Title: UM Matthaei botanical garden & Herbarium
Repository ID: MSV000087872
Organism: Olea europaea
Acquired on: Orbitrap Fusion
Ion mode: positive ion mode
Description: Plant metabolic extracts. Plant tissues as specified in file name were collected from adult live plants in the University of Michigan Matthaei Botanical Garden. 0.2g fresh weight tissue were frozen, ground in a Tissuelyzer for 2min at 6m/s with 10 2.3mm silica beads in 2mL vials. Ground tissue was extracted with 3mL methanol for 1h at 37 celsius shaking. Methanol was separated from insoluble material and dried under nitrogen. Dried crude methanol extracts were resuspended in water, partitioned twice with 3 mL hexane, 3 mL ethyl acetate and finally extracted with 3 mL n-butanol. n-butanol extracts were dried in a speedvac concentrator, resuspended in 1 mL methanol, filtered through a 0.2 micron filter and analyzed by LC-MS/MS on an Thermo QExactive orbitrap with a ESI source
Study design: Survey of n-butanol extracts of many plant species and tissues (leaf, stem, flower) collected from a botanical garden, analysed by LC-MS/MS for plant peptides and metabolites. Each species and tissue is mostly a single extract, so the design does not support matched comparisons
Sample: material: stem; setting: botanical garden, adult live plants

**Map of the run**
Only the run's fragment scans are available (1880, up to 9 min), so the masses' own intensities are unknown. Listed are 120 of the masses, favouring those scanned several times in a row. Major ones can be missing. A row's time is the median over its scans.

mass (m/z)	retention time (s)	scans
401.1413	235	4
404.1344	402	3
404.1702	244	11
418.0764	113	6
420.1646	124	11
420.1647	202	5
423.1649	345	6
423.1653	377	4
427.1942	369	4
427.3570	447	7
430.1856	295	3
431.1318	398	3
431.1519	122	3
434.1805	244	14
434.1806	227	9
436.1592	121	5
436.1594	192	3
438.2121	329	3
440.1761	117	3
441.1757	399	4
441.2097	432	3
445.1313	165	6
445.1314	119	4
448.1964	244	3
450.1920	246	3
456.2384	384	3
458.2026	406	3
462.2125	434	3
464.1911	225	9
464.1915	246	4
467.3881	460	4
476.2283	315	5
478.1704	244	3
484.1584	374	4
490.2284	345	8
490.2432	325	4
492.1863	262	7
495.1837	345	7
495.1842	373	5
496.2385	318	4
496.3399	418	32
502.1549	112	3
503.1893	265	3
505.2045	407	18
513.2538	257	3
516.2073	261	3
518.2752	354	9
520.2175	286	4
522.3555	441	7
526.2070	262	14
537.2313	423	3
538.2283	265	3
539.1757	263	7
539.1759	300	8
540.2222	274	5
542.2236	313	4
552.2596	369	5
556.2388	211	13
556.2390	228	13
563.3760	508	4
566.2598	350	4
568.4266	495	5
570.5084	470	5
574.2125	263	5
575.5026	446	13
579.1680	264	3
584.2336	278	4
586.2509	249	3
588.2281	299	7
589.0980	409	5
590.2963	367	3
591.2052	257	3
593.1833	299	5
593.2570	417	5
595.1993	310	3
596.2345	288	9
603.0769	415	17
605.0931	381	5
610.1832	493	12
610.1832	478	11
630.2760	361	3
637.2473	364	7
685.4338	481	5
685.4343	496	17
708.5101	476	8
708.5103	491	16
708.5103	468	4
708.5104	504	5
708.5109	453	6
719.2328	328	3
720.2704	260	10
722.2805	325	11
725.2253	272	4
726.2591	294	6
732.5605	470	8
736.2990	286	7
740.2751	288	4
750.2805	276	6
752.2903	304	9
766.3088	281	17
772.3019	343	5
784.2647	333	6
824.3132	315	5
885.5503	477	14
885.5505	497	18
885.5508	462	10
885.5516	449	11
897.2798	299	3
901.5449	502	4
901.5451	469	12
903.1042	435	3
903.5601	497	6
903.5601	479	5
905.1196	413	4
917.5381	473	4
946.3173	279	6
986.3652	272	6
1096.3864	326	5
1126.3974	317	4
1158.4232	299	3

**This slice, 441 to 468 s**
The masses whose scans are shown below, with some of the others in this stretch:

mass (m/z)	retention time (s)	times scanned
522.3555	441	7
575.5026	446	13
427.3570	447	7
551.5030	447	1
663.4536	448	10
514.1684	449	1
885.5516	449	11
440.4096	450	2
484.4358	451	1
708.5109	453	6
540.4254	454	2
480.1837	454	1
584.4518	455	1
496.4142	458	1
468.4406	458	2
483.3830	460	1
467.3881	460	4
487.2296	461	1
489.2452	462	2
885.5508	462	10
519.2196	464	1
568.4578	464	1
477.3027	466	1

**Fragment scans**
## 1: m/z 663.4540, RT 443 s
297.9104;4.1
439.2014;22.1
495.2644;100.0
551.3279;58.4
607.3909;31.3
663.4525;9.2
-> Neutral losses: C4H8 to 607.3909. Fragments: 607.3909 C38H56O4P+, 551.3279 C34H48O4P+, 495.2644 C30H40O4P+, 439.2014 C26H32O4P+. [M+H]+ of C42H63O4P, probably Tris(2,4-di-tert-butylphenyl)phosphate, CC(C)(C)c1ccc(OP(=O)(Oc2ccc(C(C)(C)C)cc2C(C)(C)C)Oc2ccc(C(C)(C)C)cc2C(C)(C)C)c(C(C)(C)C)c1. Confidence 0.80. Likely class: Organic phosphoric acids and derivatives.
Chance of each structure for C42H63O4P [M+H]+:
Tris(2,4-di-tert-butylphenyl)phosphate, CC(C)(C)c1ccc(OP(=O)(Oc2ccc(C(C)(C)C)cc2C(C)(C)C)Oc2ccc(C(C)(C)C)cc2C(C)(C)C)c(C(C)(C)C)c1: 0.80
tris(3,5-ditert-butylphenyl) phosphate, CC(C)(C)c1cc(OP(=O)(Oc2cc(C(C)(C)C)cc(C(C)(C)C)c2)Oc2cc(C(C)(C)C)cc(C(C)(C)C)c2)cc(C(C)(C)C)c1: 0.04
none of these: 0.16

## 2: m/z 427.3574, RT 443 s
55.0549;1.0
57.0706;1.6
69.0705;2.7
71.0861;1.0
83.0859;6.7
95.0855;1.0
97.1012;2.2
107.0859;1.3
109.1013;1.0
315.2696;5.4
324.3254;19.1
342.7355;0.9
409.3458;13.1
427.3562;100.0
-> Neutral losses: H2O to 409.3458. Assigned product ions: 409.3458 C29H45O+, 107.0859 C8H11+, 97.1012 C7H13+, 83.0859 C6H11+, 69.0705 C5H9+, 57.0706 C4H9+. C29H47O2+; most likely C29H46O2 as [M+H]+. No structure assigned. Confidence 0.76.
Chance of each structure for C29H46O2 [M+H]+:
7-Oxostigmasterol, CCC(C=CC(C)C1CCC2C3C(=O)C=C4CC(O)CCC4(C)C3CCC12C)C(C)C: 0.26
CC(CCC(C)C1CCC2C3C(=O)C=C4CC(O)CCC4(C)C3CCC12C)C1CC1C: 0.05
CCC(C=CC(C)C1CCC2C3=CC(=O)C4CC(O)CCC4(C)C3CCC21C)C(C)C (in silico): 0.03
none of these: 0.66

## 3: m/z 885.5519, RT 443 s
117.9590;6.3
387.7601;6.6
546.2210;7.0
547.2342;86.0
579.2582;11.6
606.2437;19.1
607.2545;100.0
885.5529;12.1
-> [M+H]+ of C55H72N4O6; a weak lead is Pheophytin-b, C=Cc1c(C)c2cc3nc(c4c5[nH]c(cc6nc(cc1[nH]2)C(C=O)=C6CC)c(C)c5C(=O)C4C(=O)OC)C(CCC(=O)OCC=C(C)CCCC(C)CCCC(C)CCCC(C)C)C3C or something close to it. Confidence 0.66. Likely class: Tetrapyrroles and derivatives.

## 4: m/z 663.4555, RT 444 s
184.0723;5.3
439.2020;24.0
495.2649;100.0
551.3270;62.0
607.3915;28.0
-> Neutral losses: C4H8 to 607.3915. Fragment formulas: 551.3270 C34H48O4P+, 495.2649 C30H40O4P+. [M+H]+ of C42H63O4P, probably Tris(2,4-di-tert-butylphenyl)phosphate, CC(C)(C)c1ccc(OP(=O)(Oc2ccc(C(C)(C)C)cc2C(C)(C)C)Oc2ccc(C(C)(C)C)cc2C(C)(C)C)c(C(C)(C)C)c1. Confidence 0.80. Likely class: Organic phosphoric acids and derivatives.
Chance of each structure for C42H63O4P [M+H]+:
Tris(2,4-di-tert-butylphenyl)phosphate, CC(C)(C)c1ccc(OP(=O)(Oc2ccc(C(C)(C)C)cc2C(C)(C)C)Oc2ccc(C(C)(C)C)cc2C(C)(C)C)c(C(C)(C)C)c1: 0.80
tris(3,5-ditert-butylphenyl) phosphate, CC(C)(C)c1cc(OP(=O)(Oc2cc(C(C)(C)C)cc(C(C)(C)C)c2)Oc2cc(C(C)(C)C)cc(C(C)(C)C)c2)cc(C(C)(C)C)c1: 0.04
none of these: 0.16

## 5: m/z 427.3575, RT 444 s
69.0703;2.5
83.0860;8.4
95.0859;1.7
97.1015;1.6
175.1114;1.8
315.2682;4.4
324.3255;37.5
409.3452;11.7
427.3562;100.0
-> Assigned product ions: 409.3452 C29H45O+, 315.2682 C22H35O+, 175.1114 C12H15O+, 95.0859 C7H11+, 83.0860 C6H11+, 69.0703 C5H9+. C29H47O2+; most likely C29H46O2 as [M+H]+. No structure assigned.

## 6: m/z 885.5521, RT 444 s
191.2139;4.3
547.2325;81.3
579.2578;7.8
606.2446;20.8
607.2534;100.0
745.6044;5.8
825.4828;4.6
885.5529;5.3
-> Peaks explained: 825.4828 C53H65N2O6+, 607.2534 C35H35N4O6+, 579.2578 C34H35N4O5+, 547.2325 C33H31N4O4+. [M+H]+ of C55H72N4O6; a weak lead is Pheophytin-b, C=Cc1c(C)c2cc3nc(c4c5[nH]c(cc6nc(cc1[nH]2)C(C=O)=C6CC)c(C)c5C(=O)C4C(=O)OC)C(CCC(=O)OCC=C(C)CCCC(C)CCCC(C)CCCC(C)C)C3C or something close to it. Confidence 0.66.

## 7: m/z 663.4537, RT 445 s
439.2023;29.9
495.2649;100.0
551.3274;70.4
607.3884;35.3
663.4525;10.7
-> Fragments: 607.3884 C38H56O4P+, 551.3274 C34H48O4P+, 495.2649 C30H40O4P+, 439.2023 C26H32O4P+. [M+H]+ of C42H63O4P, probably Tris(2,4-di-tert-butylphenyl)phosphate, CC(C)(C)c1ccc(OP(=O)(Oc2ccc(C(C)(C)C)cc2C(C)(C)C)Oc2ccc(C(C)(C)C)cc2C(C)(C)C)c(C(C)(C)C)c1. Confidence 0.80.
Chance of each structure for C42H63O4P [M+H]+:
Tris(2,4-di-tert-butylphenyl)phosphate, CC(C)(C)c1ccc(OP(=O)(Oc2ccc(C(C)(C)C)cc2C(C)(C)C)Oc2ccc(C(C)(C)C)cc2C(C)(C)C)c(C(C)(C)C)c1: 0.80
tris(3,5-ditert-butylphenyl) phosphate, CC(C)(C)c1cc(OP(=O)(Oc2cc(C(C)(C)C)cc(C(C)(C)C)c2)Oc2cc(C(C)(C)C)cc(C(C)(C)C)c2)cc(C(C)(C)C)c1: 0.04
none of these: 0.16

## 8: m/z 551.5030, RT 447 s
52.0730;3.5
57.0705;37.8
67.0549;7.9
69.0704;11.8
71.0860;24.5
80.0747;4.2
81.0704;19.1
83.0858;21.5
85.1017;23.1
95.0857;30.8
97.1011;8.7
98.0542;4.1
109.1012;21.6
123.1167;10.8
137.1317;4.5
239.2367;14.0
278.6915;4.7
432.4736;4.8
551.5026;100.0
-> Fragment formulas: 95.0857 C7H11+, 71.0860 C5H11+, 57.0705 C4H9+. Ion formula probably C35H67O4+.

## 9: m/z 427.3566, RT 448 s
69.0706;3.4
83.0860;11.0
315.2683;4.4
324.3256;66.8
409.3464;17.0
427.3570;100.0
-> Neutral losses: H2O to 409.3464. Peaks explained: 409.3464 C29H45O+, 315.2683 C22H35O+, 83.0860 C6H11+, 69.0706 C5H9+. C29H47O2+; most likely C29H46O2 as [M+H]+. No structure assigned.

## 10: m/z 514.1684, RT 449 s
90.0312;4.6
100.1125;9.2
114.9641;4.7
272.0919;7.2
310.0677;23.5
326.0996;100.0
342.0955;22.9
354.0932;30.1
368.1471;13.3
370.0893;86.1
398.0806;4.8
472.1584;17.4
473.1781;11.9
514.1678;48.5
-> Neutral losses: C2H2O to 472.1584. Formula candidates: C24H29NNaO10+ 0.50. The first would be C24H29NO10 as [M+Na]+. If C24H29NNaO10+: assigned ions: 370.0893 C17H17NNaO7+, 368.1471 C19H23NNaO5+, 354.0932 C17H17NNaO6+, 326.0996 C16H17NNaO5+, 310.0677 C15H13NNaO5+, 100.1125 C6H14N+.

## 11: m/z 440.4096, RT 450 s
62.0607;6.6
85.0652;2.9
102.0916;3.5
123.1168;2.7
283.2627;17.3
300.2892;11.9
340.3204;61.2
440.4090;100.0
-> Fragment formulas: 340.3204 C21H42NO2+, 283.2627 C18H35O2+. C27H54NO3+; most likely C27H53NO3 as [M+H]+. No structure assigned. Confidence 0.98. Likely class: Fatty Acyls.
Chance of each structure for C27H53NO3 [M+H]+:
CCCCCCCCCCCCCCCC(=O)OCCN1C(C)(C)CC(O)CC1(C)C (in silico): 0.20
none of these: 0.80

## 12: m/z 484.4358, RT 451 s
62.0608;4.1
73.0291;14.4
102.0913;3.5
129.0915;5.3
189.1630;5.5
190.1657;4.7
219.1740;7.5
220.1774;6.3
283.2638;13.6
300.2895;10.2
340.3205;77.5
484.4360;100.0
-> Assigned ions: 340.3205 C21H42NO2+, 283.2638 C18H35O2+, 73.0291 C3H5O2+. Composition C29H58NO4+; not identified further. Confidence 0.92. Likely class: Fatty Acyls.

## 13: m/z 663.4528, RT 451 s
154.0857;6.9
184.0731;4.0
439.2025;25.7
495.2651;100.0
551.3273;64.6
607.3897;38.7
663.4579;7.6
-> Peaks explained: 551.3273 C34H48O4P+, 495.2651 C30H40O4P+. [M+H]+, C42H63O4P, CC(C)(C)c1ccc(OP(=O)(Oc2ccc(C(C)(C)C)cc2C(C)(C)C)Oc2ccc(C(C)(C)C)cc2C(C)(C)C)c(C(C)(C)C)c1, Tris(2,4-di-tert-butylphenyl)phosphate [level 2]. Belongs to Organic phosphoric acids and derivatives.

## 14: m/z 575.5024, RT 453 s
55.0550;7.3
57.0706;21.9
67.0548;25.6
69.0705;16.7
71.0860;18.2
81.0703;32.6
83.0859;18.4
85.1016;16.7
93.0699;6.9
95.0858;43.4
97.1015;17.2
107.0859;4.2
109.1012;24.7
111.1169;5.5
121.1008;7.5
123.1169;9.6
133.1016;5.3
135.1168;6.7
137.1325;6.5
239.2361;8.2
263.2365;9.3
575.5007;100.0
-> Fragment formulas: 109.1012 C8H13+, 95.0858 C7H11+, 81.0703 C6H9+, 67.0548 C5H7+. C37H67O4+; most likely C37H68O5 as [M+H-H2O]+. No structure assigned. Confidence 0.87. Likely class: Glycerolipids.

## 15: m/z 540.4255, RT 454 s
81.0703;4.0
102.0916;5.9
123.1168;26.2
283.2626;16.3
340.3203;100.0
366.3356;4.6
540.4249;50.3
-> Fragments: 340.3203 C21H42NO2+, 283.2626 C18H35O2+, 123.1168 C9H15+. Composition C31H58NO6+; not identified further. Confidence 0.99.

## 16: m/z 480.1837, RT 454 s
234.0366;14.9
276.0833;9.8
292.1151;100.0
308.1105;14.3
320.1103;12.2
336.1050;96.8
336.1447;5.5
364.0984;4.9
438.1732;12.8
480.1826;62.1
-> Neutral losses: C2H2O to 438.1732. Formula candidates: C21H31NNaO10+ 0.53; C27H30NO5S+ 0.45. The first would be C21H31NO10 as [M+Na]+. If C21H31NNaO10+: peaks explained: 438.1732 C19H29NNaO9+, 336.1050 C14H19NNaO7+, 320.1103 C14H19NNaO6+, 308.1105 C13H19NNaO6+, 292.1151 C13H19NNaO5+, 234.0366 C9H9NNaO5+.

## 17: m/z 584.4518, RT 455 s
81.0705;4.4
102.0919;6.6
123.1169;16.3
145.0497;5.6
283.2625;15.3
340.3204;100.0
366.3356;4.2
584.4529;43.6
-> Fragments: 340.3204 C21H42NO2+, 283.2625 C18H35O2+, 123.1169 C9H15+, 102.0919 C5H12NO+. C33H62NO7+; most likely C33H61NO7 as [M+H]+. No structure assigned. Confidence 0.91. Likely class: Fatty Acyls.
Chance of each structure for C33H61NO7 [M+H]+:
CCCCCCCCCCCCCCCC(=O)OCCN1C(C)(C)CC(OC(=O)CCC(=O)OCCO)CC1(C)C (in silico): 0.19
none of these: 0.81

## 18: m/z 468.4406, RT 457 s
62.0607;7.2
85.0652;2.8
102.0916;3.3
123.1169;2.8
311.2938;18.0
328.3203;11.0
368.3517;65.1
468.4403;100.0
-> Fragment formulas: 368.3517 C23H46NO2+, 311.2938 C20H39O2+. Likely CCCCCCCCCCCCCCCCCC(=O)OCCN1C(C)(C)CC(O)CC1(C)C or a close isomer (C29H57NO3, [M+H]+). Confidence 0.71. Likely class: Fatty Acyls.

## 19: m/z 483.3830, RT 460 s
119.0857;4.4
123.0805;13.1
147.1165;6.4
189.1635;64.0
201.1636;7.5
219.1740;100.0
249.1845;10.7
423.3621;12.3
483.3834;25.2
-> Peaks explained: 423.3621 C30H47O+, 249.1845 C16H25O2+, 219.1740 C15H23O+, 201.1636 C15H21+, 189.1635 C14H21+, 123.0805 C8H11O+. C32H51O3+; most likely C32H50O3 as [M+H]+. No structure assigned. Confidence 0.77.

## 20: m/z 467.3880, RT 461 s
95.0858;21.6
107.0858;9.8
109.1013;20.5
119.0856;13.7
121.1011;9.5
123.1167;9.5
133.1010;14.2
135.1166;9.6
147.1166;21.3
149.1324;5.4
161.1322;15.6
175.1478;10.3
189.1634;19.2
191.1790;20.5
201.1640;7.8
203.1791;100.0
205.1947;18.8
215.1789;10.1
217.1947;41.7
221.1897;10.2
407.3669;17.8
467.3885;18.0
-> Fragments: 217.1947 C16H25+, 203.1791 C15H23+, 95.0858 C7H11+. Composition C32H51O2+; not identified further. Confidence 1.00.

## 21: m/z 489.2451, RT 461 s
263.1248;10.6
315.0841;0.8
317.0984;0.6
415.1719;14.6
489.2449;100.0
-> Assigned ions: 415.1719 C21H28NaO7+, 263.1248 C13H20NaO4+. C25H38NaO8+; most likely C25H38O8 as [M+Na]+. No structure assigned. Confidence 0.75.

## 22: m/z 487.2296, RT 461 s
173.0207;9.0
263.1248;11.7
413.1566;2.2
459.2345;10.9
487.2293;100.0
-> Neutral losses: CO to 459.2345. Peaks explained: 459.2345 C24H36NaO7+, 413.1566 C21H26NaO7+, 263.1248 C13H20NaO4+, 173.0207 C8H6NaO3+. Ion formula probably C25H36NaO8+. Confidence 0.88.

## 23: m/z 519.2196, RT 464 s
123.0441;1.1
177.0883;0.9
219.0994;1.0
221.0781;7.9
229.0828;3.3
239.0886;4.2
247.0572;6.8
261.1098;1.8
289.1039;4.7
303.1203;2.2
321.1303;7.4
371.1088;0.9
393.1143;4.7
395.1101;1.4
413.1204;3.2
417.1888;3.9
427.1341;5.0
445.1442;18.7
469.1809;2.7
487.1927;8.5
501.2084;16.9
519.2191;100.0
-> Neutral losses: H2O to 501.2084, CH4O to 487.1927. Assigned product ions: 501.2084 C25H34NaO9+, 487.1927 C24H32NaO9+, 321.1303 C15H22NaO6+, 289.1039 C14H18NaO5+, 247.0572 C11H12NaO5+, 221.0781 C10H14NaO4+. C25H36NaO10+; most likely C25H36O10 as [M+Na]+. No structure assigned. Confidence 0.98.

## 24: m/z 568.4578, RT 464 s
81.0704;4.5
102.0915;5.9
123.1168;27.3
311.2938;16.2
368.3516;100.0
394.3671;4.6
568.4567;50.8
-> Fragment formulas: 368.3516 C23H46NO2+, 311.2938 C20H39O2+, 123.1168 C9H15+, 102.0915 C5H12NO+. C33H62NO6+; most likely C33H61NO6 as [M+H]+. No structure assigned. Confidence 0.97. Likely class: Fatty Acyls.
Chance of each structure for C33H61NO6 [M+H]+:
CCCCCCCCCCCCCCCCCC(=O)OCCN1C(C)(C)CC(OC(=O)CCC(=O)O)CC1(C)C (in silico): 0.22
none of these: 0.78

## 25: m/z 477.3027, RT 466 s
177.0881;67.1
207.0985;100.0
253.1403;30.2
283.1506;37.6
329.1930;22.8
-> Unknown.

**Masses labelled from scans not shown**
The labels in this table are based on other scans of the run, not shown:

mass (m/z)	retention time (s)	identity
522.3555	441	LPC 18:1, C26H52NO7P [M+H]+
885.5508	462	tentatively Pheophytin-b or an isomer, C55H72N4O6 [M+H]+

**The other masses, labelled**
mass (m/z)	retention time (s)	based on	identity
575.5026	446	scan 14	probably C37H68O5 [M+H-H2O]+
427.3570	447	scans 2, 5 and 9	probably C29H46O2 [M+H]+
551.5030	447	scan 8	tentatively C35H67O4+
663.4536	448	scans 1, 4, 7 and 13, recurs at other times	likely Tris(2,4-di-tert-butylphenyl)phosphate, C42H63O4P [M+H]+, usually a lab contaminant (perhaps background, or a peak's tail)
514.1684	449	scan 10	unknown
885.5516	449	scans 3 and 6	tentatively Pheophytin-b or an isomer, C55H72N4O6 [M+H]+
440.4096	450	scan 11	probably C27H53NO3 [M+H]+
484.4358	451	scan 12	C29H58NO4+
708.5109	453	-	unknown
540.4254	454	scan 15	C31H58NO6+
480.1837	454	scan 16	unknown
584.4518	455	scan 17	probably C33H61NO7 [M+H]+
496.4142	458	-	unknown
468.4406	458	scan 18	likely CCCCCCCCCCCCCCCCCC(=O)OCCN1C(C)(C)CC(O)CC1(C)C or an isomer, C29H57NO3 [M+H]+, usually a lab contaminant
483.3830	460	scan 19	probably C32H50O3 [M+H]+
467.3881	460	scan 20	C32H51O2+
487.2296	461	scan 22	tentatively C25H36NaO8+
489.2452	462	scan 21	probably C25H38O8 [M+Na]+
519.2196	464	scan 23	probably C25H36O10 [M+Na]+
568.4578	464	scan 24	probably C33H61NO6 [M+H]+
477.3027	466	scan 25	unknown